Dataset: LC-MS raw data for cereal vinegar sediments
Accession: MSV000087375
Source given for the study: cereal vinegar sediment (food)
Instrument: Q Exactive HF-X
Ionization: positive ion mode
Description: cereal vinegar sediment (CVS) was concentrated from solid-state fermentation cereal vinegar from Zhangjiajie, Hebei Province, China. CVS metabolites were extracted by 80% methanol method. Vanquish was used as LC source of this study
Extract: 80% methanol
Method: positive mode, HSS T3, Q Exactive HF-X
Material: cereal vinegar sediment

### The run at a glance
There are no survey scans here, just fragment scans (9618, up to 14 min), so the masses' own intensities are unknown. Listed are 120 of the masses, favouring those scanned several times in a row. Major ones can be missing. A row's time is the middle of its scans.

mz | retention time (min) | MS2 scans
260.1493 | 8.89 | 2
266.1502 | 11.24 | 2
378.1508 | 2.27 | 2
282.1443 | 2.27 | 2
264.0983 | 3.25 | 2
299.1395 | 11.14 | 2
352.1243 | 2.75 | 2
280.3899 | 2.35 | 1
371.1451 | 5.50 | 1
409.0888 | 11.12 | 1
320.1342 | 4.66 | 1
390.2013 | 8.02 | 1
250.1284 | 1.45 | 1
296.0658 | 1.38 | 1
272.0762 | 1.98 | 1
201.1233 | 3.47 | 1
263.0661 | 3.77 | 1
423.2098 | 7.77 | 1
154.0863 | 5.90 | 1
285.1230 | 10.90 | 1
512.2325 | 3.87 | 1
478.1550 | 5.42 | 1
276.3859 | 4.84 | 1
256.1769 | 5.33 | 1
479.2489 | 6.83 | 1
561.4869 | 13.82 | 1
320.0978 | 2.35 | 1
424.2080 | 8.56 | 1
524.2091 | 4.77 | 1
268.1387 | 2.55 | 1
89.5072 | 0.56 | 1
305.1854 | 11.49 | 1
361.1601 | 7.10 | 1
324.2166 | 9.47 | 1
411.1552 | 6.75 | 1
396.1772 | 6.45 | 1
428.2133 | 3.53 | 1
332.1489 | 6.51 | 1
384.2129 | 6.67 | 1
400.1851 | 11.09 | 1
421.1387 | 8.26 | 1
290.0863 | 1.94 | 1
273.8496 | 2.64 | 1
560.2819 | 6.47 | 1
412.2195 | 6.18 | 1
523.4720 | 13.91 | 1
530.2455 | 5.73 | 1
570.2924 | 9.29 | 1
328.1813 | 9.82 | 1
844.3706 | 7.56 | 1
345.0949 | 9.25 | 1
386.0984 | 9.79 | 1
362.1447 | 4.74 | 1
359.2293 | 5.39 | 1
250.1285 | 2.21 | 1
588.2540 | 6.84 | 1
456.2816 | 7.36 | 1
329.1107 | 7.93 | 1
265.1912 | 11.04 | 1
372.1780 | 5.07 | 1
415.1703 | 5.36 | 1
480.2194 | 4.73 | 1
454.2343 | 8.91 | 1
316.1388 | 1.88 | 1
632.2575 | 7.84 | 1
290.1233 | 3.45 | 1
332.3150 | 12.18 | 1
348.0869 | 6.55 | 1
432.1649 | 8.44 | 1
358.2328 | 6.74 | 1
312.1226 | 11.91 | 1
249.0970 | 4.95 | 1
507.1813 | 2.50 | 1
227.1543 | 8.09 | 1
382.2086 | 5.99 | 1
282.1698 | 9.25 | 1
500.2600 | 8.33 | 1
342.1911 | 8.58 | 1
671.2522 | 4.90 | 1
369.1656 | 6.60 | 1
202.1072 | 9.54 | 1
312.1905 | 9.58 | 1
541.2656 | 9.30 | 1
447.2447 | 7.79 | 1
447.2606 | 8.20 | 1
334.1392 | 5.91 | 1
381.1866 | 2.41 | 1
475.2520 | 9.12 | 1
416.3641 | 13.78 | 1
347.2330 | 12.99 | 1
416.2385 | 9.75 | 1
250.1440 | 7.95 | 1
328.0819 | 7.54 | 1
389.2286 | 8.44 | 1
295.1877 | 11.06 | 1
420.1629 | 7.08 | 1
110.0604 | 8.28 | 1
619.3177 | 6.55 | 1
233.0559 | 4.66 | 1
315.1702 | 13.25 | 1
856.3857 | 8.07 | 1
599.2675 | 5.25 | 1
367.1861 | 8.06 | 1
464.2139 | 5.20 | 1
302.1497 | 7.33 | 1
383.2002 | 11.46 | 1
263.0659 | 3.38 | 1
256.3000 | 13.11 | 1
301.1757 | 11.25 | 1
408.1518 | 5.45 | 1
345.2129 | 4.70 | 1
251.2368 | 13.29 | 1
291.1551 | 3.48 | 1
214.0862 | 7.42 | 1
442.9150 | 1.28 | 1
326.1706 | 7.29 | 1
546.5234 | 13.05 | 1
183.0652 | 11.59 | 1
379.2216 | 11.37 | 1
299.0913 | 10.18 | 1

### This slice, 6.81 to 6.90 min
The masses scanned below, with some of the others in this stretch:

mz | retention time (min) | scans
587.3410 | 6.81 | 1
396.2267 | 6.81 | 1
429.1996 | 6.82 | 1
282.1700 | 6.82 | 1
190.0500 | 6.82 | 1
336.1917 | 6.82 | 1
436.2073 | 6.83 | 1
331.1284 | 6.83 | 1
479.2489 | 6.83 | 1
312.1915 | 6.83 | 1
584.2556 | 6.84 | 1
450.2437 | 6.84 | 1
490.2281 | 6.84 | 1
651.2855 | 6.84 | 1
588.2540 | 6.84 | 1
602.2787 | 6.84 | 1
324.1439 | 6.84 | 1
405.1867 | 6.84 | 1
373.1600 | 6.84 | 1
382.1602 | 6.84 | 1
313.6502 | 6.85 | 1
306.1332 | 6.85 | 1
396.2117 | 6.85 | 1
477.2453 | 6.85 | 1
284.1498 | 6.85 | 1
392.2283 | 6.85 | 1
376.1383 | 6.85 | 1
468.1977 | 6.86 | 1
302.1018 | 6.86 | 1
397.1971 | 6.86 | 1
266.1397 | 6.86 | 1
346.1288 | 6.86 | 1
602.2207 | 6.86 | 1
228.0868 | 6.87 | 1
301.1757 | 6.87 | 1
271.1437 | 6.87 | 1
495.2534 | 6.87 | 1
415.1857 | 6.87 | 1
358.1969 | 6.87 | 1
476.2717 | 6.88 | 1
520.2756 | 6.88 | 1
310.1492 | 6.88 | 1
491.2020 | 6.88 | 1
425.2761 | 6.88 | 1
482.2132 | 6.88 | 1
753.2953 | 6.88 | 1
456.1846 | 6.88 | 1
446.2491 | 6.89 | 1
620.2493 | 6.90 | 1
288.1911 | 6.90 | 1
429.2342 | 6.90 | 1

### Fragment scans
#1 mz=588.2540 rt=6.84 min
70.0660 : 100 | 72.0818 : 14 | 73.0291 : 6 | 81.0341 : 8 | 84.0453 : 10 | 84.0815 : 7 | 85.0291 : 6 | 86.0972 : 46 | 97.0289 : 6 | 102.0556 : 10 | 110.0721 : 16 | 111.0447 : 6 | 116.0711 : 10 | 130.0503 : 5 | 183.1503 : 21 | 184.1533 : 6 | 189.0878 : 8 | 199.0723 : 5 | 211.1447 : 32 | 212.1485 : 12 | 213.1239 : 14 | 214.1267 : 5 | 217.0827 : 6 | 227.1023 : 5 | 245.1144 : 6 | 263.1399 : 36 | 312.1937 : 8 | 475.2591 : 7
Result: Low-mass fragments fit 130.0503 C5H8NO3+, 116.0711 C5H10NO2+, 111.0447 C6H7O2+, 110.0721 C5H8N3+, 102.0556 C4H8NO2+, 97.0289 C5H5O2+, 86.0972 C5H12N+, 85.0291 C4H5O2+, 84.0815 C5H10N+, 84.0453 C4H6NO+, 81.0341 C5H5O+, 73.0291 C3H5O2+, 70.0660 C4H8N+. Commonly read as 110.0721 (histidine immonium), 86.0972 (leucine or isoleucine immonium), 70.0660 (proline immonium), though other structures fit.

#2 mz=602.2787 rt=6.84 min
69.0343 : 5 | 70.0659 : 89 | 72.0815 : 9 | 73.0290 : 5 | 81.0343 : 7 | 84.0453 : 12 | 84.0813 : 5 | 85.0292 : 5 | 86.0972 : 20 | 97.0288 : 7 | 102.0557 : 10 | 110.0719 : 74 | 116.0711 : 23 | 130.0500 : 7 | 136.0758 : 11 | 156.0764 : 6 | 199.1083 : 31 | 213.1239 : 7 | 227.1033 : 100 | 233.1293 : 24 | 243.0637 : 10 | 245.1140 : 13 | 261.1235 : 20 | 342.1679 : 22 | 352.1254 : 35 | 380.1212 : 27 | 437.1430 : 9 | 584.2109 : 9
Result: Low-mass fragments fit 130.0500 C5H8NO3+, 116.0711 C5H10NO2+, 110.0719 C5H8N3+, 102.0557 C4H8NO2+, 97.0288 C5H5O2+, 86.0972 C5H12N+, 84.0813 C5H10N+, 84.0453 C4H6NO+, 81.0343 C5H5O+, 73.0290 C3H5O2+, 72.0815 C4H10N+, 70.0659 C4H8N+. Commonly read as 110.0719 (histidine immonium), 86.0972 (leucine or isoleucine immonium), 70.0659 (proline immonium), though other structures fit.

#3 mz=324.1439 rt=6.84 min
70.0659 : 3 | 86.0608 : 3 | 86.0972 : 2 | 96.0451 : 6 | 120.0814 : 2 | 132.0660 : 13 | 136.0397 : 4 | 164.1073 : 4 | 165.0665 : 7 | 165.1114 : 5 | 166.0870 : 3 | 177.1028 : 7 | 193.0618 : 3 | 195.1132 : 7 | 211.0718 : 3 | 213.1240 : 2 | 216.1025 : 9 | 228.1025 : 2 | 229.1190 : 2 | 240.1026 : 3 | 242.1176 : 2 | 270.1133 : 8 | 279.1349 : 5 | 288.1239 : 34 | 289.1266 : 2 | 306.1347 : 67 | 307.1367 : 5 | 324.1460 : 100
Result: C16H22NO6+; most likely C16H21NO6 as [M+H]+. No structure assigned. (p = 0.82).
Fragment ions: m/z 70.0659 C4H8N+; m/z 86.0608 C4H8NO+; m/z 96.0451 C5H6NO+; m/z 132.0660 C5H10NO3+ loss of C11H12O3; m/z 136.0397 C7H6NO2+ loss of C9H16O4; m/z 164.1073 C10H14NO+ loss of C6H8O5; m/z 216.1025 C13H14NO2+ loss of C3H8O4; m/z 270.1133 C16H16NO3+ loss of 3 H2O; m/z 288.1239 C16H18NO4+ loss of 2 H2O; m/z 306.1347 C16H20NO5+ loss of H2O; m/z 324.1460 C16H22NO6+ precursor

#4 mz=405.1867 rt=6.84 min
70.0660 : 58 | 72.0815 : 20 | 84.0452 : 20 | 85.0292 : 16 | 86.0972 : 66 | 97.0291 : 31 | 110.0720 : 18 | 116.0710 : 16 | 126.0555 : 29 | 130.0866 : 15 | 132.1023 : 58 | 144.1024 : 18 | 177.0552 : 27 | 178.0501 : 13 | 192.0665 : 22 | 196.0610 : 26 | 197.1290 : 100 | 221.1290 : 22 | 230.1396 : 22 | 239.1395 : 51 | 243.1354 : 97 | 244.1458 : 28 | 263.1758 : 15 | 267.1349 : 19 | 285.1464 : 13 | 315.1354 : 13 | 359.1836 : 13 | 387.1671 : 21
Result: Formula only (level 4): C17H28N2O9, [M+H]+.
Fragment ions: m/z 70.0660 C4H8N+; m/z 72.0815 C4H10N+; m/z 84.0452 C4H6NO+; m/z 85.0292 C4H5O2+; m/z 86.0972 C5H12N+; m/z 97.0291 C5H5O2+; m/z 116.0710 C5H10NO2+; m/z 126.0555 C6H8NO2+; m/z 130.0866 C6H12NO2+; m/z 132.1023 C6H14NO2+; m/z 144.1024 C7H14NO2+; m/z 177.0552 C10H9O3+; m/z 178.0501 C9H8NO3+; m/z 192.0665 C10H10NO3+; m/z 196.0610 C9H10NO4+; m/z 197.1290 C10H17N2O2+; m/z 221.1290 C12H17N2O2+ loss of C5H12O7; m/z 230.1396 C11H20NO4+ loss of C6H9NO5; m/z 239.1395 C12H19N2O3+ loss of C5H10O6; m/z 243.1354 C11H19N2O4+ loss of C6H10O5; m/z 263.1758 C15H23N2O2+ loss of C2H6O7; m/z 267.1349 C13H19N2O4+ loss of C4H10O5; m/z 285.1464 C13H21N2O5+ loss of C4H8O4; m/z 315.1354 C17H19N2O4+; m/z 359.1836 C16H27N2O7+ loss of CH2O2

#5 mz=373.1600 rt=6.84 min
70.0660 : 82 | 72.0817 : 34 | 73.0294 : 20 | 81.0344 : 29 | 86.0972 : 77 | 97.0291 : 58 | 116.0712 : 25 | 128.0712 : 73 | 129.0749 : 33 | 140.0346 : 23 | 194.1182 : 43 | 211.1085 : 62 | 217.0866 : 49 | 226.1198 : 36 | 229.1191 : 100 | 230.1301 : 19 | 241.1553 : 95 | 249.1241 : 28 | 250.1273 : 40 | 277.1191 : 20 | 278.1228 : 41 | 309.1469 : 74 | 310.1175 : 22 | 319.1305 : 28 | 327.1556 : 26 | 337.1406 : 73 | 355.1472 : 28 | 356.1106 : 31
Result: Ion formula probably C16H25N2O8+. (p = 0.57).
Fragment ions: m/z 70.0660 C4H8N+; m/z 72.0817 C4H10N+; m/z 73.0294 C3H5O2+; m/z 81.0344 C5H5O+; m/z 86.0972 C5H12N+; m/z 97.0291 C5H5O2+; m/z 116.0712 C5H10NO2+; m/z 128.0712 C6H10NO2+; m/z 140.0346 C6H6NO3+; m/z 194.1182 C11H16NO2+ loss of C5H9NO6; m/z 211.1085 C10H15N2O3+ loss of C6H10O5; m/z 217.0866 C13H13O3+; m/z 229.1191 C10H17N2O4+ loss of C6H8O4; m/z 241.1553 C12H21N2O3+ loss of C4H4O5; m/z 249.1241 C13H17N2O3+ loss of C3H8O5; m/z 277.1191 C14H17N2O4+; m/z 309.1469 C15H21N2O5+ loss of CH2O2 + H2O; m/z 310.1175 C14H18N2O6+•; m/z 319.1305 C16H19N2O5+ loss of 3 H2O; m/z 327.1556 C15H23N2O6+ loss of CH2O2; m/z 337.1406 C16H21N2O6+ loss of 2 H2O

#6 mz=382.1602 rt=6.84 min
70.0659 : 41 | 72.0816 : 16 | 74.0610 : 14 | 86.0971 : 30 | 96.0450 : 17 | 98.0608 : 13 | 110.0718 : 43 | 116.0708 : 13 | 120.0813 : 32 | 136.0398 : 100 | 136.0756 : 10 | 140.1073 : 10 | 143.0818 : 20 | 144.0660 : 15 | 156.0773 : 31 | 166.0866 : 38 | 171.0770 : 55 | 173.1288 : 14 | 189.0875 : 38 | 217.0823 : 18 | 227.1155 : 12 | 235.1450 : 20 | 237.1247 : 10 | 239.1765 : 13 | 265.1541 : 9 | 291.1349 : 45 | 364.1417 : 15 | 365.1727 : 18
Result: Ion formula probably C17H24N3O7+. (p = 0.65).
Fragment ions: m/z 70.0659 C4H8N+; m/z 72.0816 C4H10N+; m/z 74.0610 C3H8NO+; m/z 86.0971 C5H12N+; m/z 96.0450 C5H6NO+; m/z 98.0608 C5H8NO+; m/z 110.0718 C5H8N3+; m/z 116.0708 C5H10NO2+; m/z 120.0813 C8H10N+; m/z 136.0398 C7H6NO2+; m/z 136.0756 C8H10NO+; m/z 140.1073 C8H14NO+; m/z 143.0818 C6H11N2O2+; m/z 144.0660 C6H10NO3+; m/z 156.0773 C6H10N3O2+; m/z 166.0866 C9H12NO2+; m/z 171.0770 C7H11N2O3+; m/z 173.1288 C8H17N2O2+; m/z 189.0875 C7H13N2O4+ loss of C10H11NO3; m/z 217.0823 C8H13N2O5+ loss of C9H11NO2; m/z 227.1155 C11H17NO4+•; m/z 235.1450 C13H19N2O2+ loss of C4H5NO5; m/z 237.1247 C12H17N2O3+ loss of C5H7NO4; m/z 291.1349 C15H19N2O4+ loss of C2H5NO3

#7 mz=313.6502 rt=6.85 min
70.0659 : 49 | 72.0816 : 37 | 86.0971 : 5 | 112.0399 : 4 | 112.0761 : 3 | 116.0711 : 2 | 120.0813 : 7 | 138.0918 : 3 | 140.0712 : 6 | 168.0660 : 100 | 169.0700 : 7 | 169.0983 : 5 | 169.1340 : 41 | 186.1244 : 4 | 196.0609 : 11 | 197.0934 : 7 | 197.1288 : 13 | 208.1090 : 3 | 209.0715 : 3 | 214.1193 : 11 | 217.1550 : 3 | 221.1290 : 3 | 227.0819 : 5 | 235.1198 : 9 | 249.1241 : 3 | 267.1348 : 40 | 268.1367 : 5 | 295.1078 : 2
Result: Low-mass fragments fit 72.0816 C4H10N+, 70.0659 C4H8N+. Commonly read as 70.0659 (proline immonium), though other structures fit.

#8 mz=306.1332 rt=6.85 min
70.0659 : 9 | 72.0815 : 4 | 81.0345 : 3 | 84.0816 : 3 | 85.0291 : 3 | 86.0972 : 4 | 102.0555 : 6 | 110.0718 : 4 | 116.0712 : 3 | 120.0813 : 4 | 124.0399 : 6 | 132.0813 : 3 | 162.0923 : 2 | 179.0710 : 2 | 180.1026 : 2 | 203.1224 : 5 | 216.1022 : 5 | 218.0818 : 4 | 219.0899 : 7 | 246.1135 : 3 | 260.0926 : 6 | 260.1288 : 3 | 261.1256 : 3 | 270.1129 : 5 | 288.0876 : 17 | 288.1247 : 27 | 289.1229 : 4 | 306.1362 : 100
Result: Ion formula C16H20NO5+; adduct and structure open. (p = 0.98).
Fragment ions: m/z 70.0659 C4H8N+; m/z 72.0815 C4H10N+; m/z 81.0345 C5H5O+; m/z 84.0816 C5H10N+; m/z 85.0291 C4H5O2+; m/z 86.0972 C5H12N+; m/z 102.0555 C4H8NO2+; m/z 116.0712 C5H10NO2+ loss of C11H10O3; m/z 120.0813 C8H10N+ loss of C8H10O5; m/z 124.0399 C6H6NO2+ loss of C10H14O3; m/z 132.0813 C9H10N+ loss of C7H10O5; m/z 162.0923 C10H12NO+ loss of C6H8O4; m/z 179.0710 C10H11O3+ loss of C6H9NO2; m/z 180.1026 C10H14NO2+ loss of C6H6O3; m/z 216.1022 C13H14NO2+ loss of C3H6O3; m/z 218.0818 C12H12NO3+ loss of C4H8O2; m/z 219.0899 C12H13NO3+•; m/z 246.1135 C14H16NO3+ loss of C2H4O2; m/z 260.0926 C14H14NO4+ loss of C2H6O; m/z 260.1288 C15H18NO3+ loss of CH2O2; m/z 270.1129 C16H16NO3+ loss of 2 H2O; m/z 288.1247 C16H18NO4+ loss of H2O; m/z 306.1362 C16H20NO5+ precursor

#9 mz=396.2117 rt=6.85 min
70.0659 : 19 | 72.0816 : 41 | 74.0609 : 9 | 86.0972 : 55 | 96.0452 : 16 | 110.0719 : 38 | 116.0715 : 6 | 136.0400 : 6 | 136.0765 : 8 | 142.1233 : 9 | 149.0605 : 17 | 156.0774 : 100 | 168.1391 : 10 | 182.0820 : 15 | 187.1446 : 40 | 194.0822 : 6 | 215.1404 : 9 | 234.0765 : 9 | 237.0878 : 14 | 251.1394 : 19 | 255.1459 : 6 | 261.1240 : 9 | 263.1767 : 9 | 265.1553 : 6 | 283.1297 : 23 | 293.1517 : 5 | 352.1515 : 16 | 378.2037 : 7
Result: Low-mass fragments fit 168.1391 C10H18NO+, 156.0774 C6H10N3O2+, 142.1233 C8H16NO+, 136.0765 C8H10NO+, 116.0715 C5H10NO2+, 110.0719 C5H8N3+, 96.0452 C5H6NO+, 86.0972 C5H12N+, 74.0609 C3H8NO+, 72.0816 C4H10N+, 70.0659 C4H8N+. Commonly read as 110.0719 (histidine immonium), 86.0972 (leucine or isoleucine immonium), 70.0659 (proline immonium), though other structures fit. Tentative formulas, best first: C19H30N3O6+ 0.33.

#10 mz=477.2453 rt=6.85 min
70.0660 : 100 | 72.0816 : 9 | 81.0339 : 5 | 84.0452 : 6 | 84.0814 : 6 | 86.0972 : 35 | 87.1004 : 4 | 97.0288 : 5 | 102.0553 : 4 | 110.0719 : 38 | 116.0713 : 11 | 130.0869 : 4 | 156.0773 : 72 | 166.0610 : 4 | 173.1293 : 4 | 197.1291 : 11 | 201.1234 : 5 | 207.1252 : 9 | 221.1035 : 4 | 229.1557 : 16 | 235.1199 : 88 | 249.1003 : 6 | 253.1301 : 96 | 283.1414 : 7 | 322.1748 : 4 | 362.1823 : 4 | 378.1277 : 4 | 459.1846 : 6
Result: C22H33N6O6+; most likely C22H32N6O6 as [M+H]+. No structure assigned. (p = 0.90).
Fragment ions: m/z 70.0660 C4H8N+; m/z 72.0816 C4H10N+; m/z 81.0339 C5H5O+; m/z 84.0452 C4H6NO+; m/z 84.0814 C5H10N+; m/z 86.0972 C5H12N+; m/z 97.0288 C5H5O2+; m/z 110.0719 C5H8N3+; m/z 116.0713 C5H10NO2+; m/z 156.0773 C6H10N3O2+; m/z 173.1293 C8H17N2O2+; m/z 197.1291 C10H17N2O2+; m/z 201.1234 C9H17N2O3+; m/z 207.1252 C10H15N4O+; m/z 229.1557 C11H21N2O3+; m/z 235.1199 C11H15N4O2+; m/z 253.1301 C11H17N4O3+; m/z 283.1414 C12H19N4O4+ loss of C10H14N2O2

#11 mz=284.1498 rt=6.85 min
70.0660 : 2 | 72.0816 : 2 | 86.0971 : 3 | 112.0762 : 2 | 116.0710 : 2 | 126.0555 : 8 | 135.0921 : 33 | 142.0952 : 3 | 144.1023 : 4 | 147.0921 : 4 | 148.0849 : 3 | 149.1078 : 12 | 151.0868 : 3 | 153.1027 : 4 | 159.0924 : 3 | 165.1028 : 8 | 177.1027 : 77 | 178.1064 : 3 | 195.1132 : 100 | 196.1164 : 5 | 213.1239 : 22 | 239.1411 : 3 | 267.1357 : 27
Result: Ion formula probably C14H22NO5+. This scan alone may not settle the call. Much of the strong signal is not assigned to this ion.

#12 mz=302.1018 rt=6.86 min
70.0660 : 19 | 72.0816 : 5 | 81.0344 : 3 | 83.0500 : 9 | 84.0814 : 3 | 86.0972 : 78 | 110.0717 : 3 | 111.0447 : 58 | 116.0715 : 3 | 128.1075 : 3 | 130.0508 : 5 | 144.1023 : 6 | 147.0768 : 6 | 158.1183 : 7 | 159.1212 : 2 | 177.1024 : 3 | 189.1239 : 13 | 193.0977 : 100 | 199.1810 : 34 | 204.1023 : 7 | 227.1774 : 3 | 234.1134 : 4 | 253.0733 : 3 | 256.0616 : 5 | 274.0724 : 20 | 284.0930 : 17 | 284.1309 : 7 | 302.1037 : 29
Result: Ion formula probably C16H16NO5+. This scan alone may not settle the call.

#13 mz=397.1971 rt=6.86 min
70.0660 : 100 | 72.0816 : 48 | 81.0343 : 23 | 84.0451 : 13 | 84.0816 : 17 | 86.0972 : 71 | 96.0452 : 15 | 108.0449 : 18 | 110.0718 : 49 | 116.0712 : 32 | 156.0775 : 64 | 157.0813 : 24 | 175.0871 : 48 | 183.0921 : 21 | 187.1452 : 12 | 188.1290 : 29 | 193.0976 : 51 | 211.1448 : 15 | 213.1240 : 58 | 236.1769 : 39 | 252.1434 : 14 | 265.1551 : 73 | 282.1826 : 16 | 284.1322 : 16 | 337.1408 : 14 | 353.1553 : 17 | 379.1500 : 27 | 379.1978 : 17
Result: Neutral losses: C5H8O4 to 265.1551. Low-mass fragments fit 156.0775 C6H10N3O2+, 116.0712 C5H10NO2+, 110.0718 C5H8N3+, 108.0449 C6H6NO+, 96.0452 C5H6NO+, 86.0972 C5H12N+, 84.0816 C5H10N+, 84.0451 C4H6NO+, 81.0343 C5H5O+, 72.0816 C4H10N+, 70.0660 C4H8N+. Commonly read as 110.0718 (histidine immonium), 86.0972 (leucine or isoleucine immonium), 84.0816 (lysine or pipecolate immonium), though other structures fit.

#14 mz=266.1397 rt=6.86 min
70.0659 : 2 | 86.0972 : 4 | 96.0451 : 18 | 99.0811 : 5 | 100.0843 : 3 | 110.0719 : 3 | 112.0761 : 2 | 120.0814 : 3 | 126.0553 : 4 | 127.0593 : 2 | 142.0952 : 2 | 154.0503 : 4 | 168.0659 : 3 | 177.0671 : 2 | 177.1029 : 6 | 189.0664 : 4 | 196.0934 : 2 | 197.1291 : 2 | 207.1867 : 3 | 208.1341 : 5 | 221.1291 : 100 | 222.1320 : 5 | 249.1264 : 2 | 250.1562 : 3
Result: Ion formula probably C14H20NO4+. This scan alone may not settle the call. Much of the strong signal is not assigned to this ion.

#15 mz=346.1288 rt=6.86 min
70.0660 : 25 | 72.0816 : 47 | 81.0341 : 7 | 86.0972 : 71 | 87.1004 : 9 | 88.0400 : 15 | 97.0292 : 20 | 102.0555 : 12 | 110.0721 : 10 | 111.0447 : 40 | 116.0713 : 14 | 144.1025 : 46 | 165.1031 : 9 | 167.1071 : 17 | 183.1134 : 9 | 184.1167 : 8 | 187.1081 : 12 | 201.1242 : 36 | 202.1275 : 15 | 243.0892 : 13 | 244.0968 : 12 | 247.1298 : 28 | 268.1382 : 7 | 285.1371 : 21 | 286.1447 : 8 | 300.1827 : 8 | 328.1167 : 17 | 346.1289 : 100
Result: Ion formula probably C18H20NO6+. Another ion of the same compound would help confirm this. (p = 0.56).
Fragment ions: m/z 70.0660 C4H8N+; m/z 72.0816 C4H10N+; m/z 81.0341 C5H5O+; m/z 86.0972 C5H12N+; m/z 88.0400 C3H6NO2+; m/z 97.0292 C5H5O2+; m/z 102.0555 C4H8NO2+; m/z 111.0447 C6H7O2+; m/z 116.0713 C5H10NO2+; m/z 144.1025 C7H14NO2+; m/z 167.1071 C10H15O2+ loss of C8H5NO4; m/z 243.0892 C14H13NO3+•; m/z 285.1371 C17H19NO3+•; m/z 346.1289 C18H20NO6+ precursor

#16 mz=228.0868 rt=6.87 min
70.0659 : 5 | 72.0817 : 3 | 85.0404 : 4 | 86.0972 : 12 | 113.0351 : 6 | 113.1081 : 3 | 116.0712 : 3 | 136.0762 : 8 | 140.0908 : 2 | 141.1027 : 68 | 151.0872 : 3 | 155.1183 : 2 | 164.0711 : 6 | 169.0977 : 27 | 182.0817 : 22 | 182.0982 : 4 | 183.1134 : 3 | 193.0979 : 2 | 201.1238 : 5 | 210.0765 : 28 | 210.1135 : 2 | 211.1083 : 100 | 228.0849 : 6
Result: Ion formula probably C10H14NO5+. Another ion of the same compound would help confirm this. Much of the strong signal is not assigned to this ion.

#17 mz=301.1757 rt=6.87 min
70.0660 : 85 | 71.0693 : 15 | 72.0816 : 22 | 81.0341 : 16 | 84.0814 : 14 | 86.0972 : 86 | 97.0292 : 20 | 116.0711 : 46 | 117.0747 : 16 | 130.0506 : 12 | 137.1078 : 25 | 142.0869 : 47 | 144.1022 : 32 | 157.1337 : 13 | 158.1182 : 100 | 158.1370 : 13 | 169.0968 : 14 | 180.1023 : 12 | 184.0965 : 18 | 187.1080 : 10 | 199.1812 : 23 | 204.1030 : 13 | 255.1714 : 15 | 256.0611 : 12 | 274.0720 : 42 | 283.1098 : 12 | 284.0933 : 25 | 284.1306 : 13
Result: C14H25N2O5+; most likely C14H24N2O5 as [M+H]+. No structure assigned. (p = 0.97).
Fragment ions: m/z 70.0660 C4H8N+; m/z 72.0816 C4H10N+; m/z 81.0341 C5H5O+; m/z 84.0814 C5H10N+; m/z 86.0972 C5H12N+; m/z 97.0292 C5H5O2+; m/z 116.0711 C5H10NO2+ loss of C9H15NO3; m/z 130.0506 C5H8NO3+ loss of C9H17NO2; m/z 137.1078 C8H13N2+ loss of C6H12O5; m/z 142.0869 C7H12NO2+ loss of C7H13NO3; m/z 144.1022 C7H14NO2+ loss of C7H11NO3; m/z 157.1337 C8H17N2O+ loss of C6H8O4; m/z 158.1182 C8H16NO2+ loss of C6H9NO3; m/z 180.1023 C10H14NO2+ loss of C4H11NO3; m/z 187.1080 C8H15N2O3+ loss of C6H10O2; m/z 199.1812 C11H23N2O+ loss of C3H2O4; m/z 204.1030 C12H14NO2+; m/z 255.1714 C13H23N2O3+ loss of CH2O2

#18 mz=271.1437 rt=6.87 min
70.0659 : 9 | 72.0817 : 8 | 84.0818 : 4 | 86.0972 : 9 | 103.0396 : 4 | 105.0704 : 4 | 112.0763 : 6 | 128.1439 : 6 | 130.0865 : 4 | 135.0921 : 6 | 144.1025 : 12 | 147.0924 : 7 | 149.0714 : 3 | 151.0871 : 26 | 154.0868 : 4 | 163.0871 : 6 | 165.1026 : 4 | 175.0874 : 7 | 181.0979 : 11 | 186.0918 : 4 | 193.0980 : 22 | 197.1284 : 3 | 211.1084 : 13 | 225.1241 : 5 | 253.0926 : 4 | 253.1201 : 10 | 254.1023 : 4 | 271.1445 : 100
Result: Ion formula probably C16H19N2O2+. Another ion of the same compound would help confirm this. (p = 0.60).
Fragment ions: m/z 70.0659 C4H8N+; m/z 72.0817 C4H10N+ loss of C12H9NO2; m/z 84.0818 C5H10N+ loss of C11H9NO2; m/z 86.0972 C5H12N+ loss of C11H7NO2; m/z 105.0704 C8H9+ loss of C8H10N2O2; m/z 112.0763 C6H10NO+ loss of C10H9NO; m/z 130.0865 C6H12NO2+ loss of C10H7N; m/z 135.0921 C8H11N2+ loss of C8H8O2; m/z 144.1025 C7H14NO2+ loss of C9H5N; m/z 147.0924 C9H11N2+ loss of C7H8O2; m/z 149.0714 C8H9N2O+ loss of C8H10O; m/z 151.0871 C8H11N2O+ loss of C8H8O; m/z 154.0868 C8H12NO2+ loss of C8H7N; m/z 163.0871 C9H11N2O+ loss of C7H8O; m/z 165.1026 C9H13N2O+ loss of C7H6O; m/z 175.0874 C10H11N2O+ loss of C6H8O; m/z 181.0979 C9H13N2O2+ loss of C7H6; m/z 186.0918 C12H12NO+ loss of C4H7NO; m/z 193.0980 C10H13N2O2+ loss of C6H6; m/z 271.1445 C16H19N2O2+ precursor

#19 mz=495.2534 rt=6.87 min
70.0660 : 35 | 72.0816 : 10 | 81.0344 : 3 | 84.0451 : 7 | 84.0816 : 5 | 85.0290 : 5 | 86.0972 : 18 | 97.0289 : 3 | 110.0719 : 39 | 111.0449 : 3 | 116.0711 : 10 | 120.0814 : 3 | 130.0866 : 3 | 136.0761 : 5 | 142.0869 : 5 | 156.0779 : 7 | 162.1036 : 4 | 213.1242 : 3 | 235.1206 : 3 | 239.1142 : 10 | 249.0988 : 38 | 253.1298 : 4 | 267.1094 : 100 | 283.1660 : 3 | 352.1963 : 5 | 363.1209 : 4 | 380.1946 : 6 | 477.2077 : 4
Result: Ion formula probably C22H35N6O7+. (p = 0.56).
Fragment ions: m/z 70.0660 C4H8N+; m/z 72.0816 C4H10N+; m/z 84.0451 C4H6NO+; m/z 84.0816 C5H10N+; m/z 85.0290 C4H5O2+; m/z 86.0972 C5H12N+; m/z 110.0719 C5H8N3+; m/z 116.0711 C5H10NO2+; m/z 136.0761 C8H10NO+; m/z 142.0869 C7H12NO2+; m/z 156.0779 C6H10N3O2+; m/z 162.1036 C9H12N3+; m/z 267.1094 C11H15N4O4+; m/z 380.1946 C17H26N5O5+ loss of C5H9NO2

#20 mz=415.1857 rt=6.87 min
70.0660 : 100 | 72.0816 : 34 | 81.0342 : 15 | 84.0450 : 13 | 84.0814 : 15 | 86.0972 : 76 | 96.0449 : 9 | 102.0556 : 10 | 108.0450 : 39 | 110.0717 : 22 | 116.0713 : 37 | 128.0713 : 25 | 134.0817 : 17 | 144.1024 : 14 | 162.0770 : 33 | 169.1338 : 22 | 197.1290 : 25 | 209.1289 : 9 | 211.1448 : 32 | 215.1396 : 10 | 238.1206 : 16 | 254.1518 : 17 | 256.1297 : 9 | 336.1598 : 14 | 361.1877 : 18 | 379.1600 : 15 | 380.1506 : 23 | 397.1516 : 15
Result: Neutral losses: H2O + NH3 to 380.1506. Tentative formulas, best first: C22H27N2O6+ 0.51. Top candidate: [M+H]+ of C22H26N2O6. If C22H27N2O6+: peaks explained: 380.1506 C22H22NO5+, 336.1598 C21H22NO3+, 215.1396 C10H19N2O3+, 211.1448 C11H19N2O2+, 209.1289 C11H17N2O2+, 197.1290 C10H17N2O2+, 169.1338 C9H17N2O+, 162.0770 C6H12NO4+, 144.1024 C7H14NO2+, 134.0817 C5H12NO3+, 128.0713 C6H10NO2+, 116.0713 C5H10NO2+, 108.0450 C6H6NO+, 102.0556 C4H8NO2+, 96.0449 C5H6NO+, 86.0972 C5H12N+, 84.0814 C5H10N+, 84.0450 C4H6NO+, 81.0342 C5H5O+, 72.0816 C4H10N+, 70.0660 C4H8N+.

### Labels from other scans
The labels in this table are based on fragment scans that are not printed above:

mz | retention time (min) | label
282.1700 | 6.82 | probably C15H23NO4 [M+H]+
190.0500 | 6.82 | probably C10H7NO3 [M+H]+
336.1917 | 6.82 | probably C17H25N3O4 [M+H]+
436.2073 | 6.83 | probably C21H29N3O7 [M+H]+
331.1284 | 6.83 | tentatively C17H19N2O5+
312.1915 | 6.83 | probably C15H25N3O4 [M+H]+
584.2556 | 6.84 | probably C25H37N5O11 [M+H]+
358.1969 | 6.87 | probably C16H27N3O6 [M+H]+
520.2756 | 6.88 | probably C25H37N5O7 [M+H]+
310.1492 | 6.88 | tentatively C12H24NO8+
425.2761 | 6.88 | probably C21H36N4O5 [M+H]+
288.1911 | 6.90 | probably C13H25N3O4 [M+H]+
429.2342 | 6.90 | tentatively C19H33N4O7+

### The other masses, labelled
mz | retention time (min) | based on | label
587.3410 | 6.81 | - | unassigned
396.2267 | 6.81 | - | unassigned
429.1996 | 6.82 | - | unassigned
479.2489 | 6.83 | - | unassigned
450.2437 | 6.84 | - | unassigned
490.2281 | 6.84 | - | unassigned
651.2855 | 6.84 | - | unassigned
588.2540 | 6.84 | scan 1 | unassigned
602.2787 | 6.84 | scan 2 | unassigned
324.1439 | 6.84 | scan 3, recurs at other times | probably C16H21NO6 [M+H]+ (perhaps background, or a peak's tail)
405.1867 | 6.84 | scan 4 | probably C17H28N2O9 [M+H]+
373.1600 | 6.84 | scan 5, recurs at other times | tentatively C16H25N2O8+ (perhaps background, or a peak's tail)
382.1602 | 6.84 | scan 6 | tentatively C17H24N3O7+
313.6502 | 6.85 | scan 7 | unassigned
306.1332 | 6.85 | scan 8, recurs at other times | C16H20NO5+ (perhaps background, or a peak's tail)
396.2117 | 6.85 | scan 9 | unassigned
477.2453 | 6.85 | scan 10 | probably C22H32N6O6 [M+H]+
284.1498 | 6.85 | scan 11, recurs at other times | tentatively C14H22NO5+ (the spectrum may be mixed) (perhaps background, or a peak's tail)
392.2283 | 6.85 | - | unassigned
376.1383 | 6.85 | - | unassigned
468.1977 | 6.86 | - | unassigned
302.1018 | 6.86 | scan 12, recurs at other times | tentatively C16H16NO5+ (perhaps background, or a peak's tail)
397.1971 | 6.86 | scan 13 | unassigned
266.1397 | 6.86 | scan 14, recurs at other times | tentatively C14H20NO4+ (the spectrum may be mixed) (perhaps background, or a peak's tail)
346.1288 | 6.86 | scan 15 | tentatively C18H20NO6+
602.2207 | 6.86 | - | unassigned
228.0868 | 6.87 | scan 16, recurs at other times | tentatively C10H14NO5+ (the spectrum may be mixed) (perhaps background, or a peak's tail)
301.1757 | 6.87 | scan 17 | probably C14H24N2O5 [M+H]+
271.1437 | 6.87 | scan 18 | tentatively C16H19N2O2+
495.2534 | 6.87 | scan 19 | tentatively C22H35N6O7+
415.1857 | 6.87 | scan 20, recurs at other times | unassigned (perhaps background, or a peak's tail)
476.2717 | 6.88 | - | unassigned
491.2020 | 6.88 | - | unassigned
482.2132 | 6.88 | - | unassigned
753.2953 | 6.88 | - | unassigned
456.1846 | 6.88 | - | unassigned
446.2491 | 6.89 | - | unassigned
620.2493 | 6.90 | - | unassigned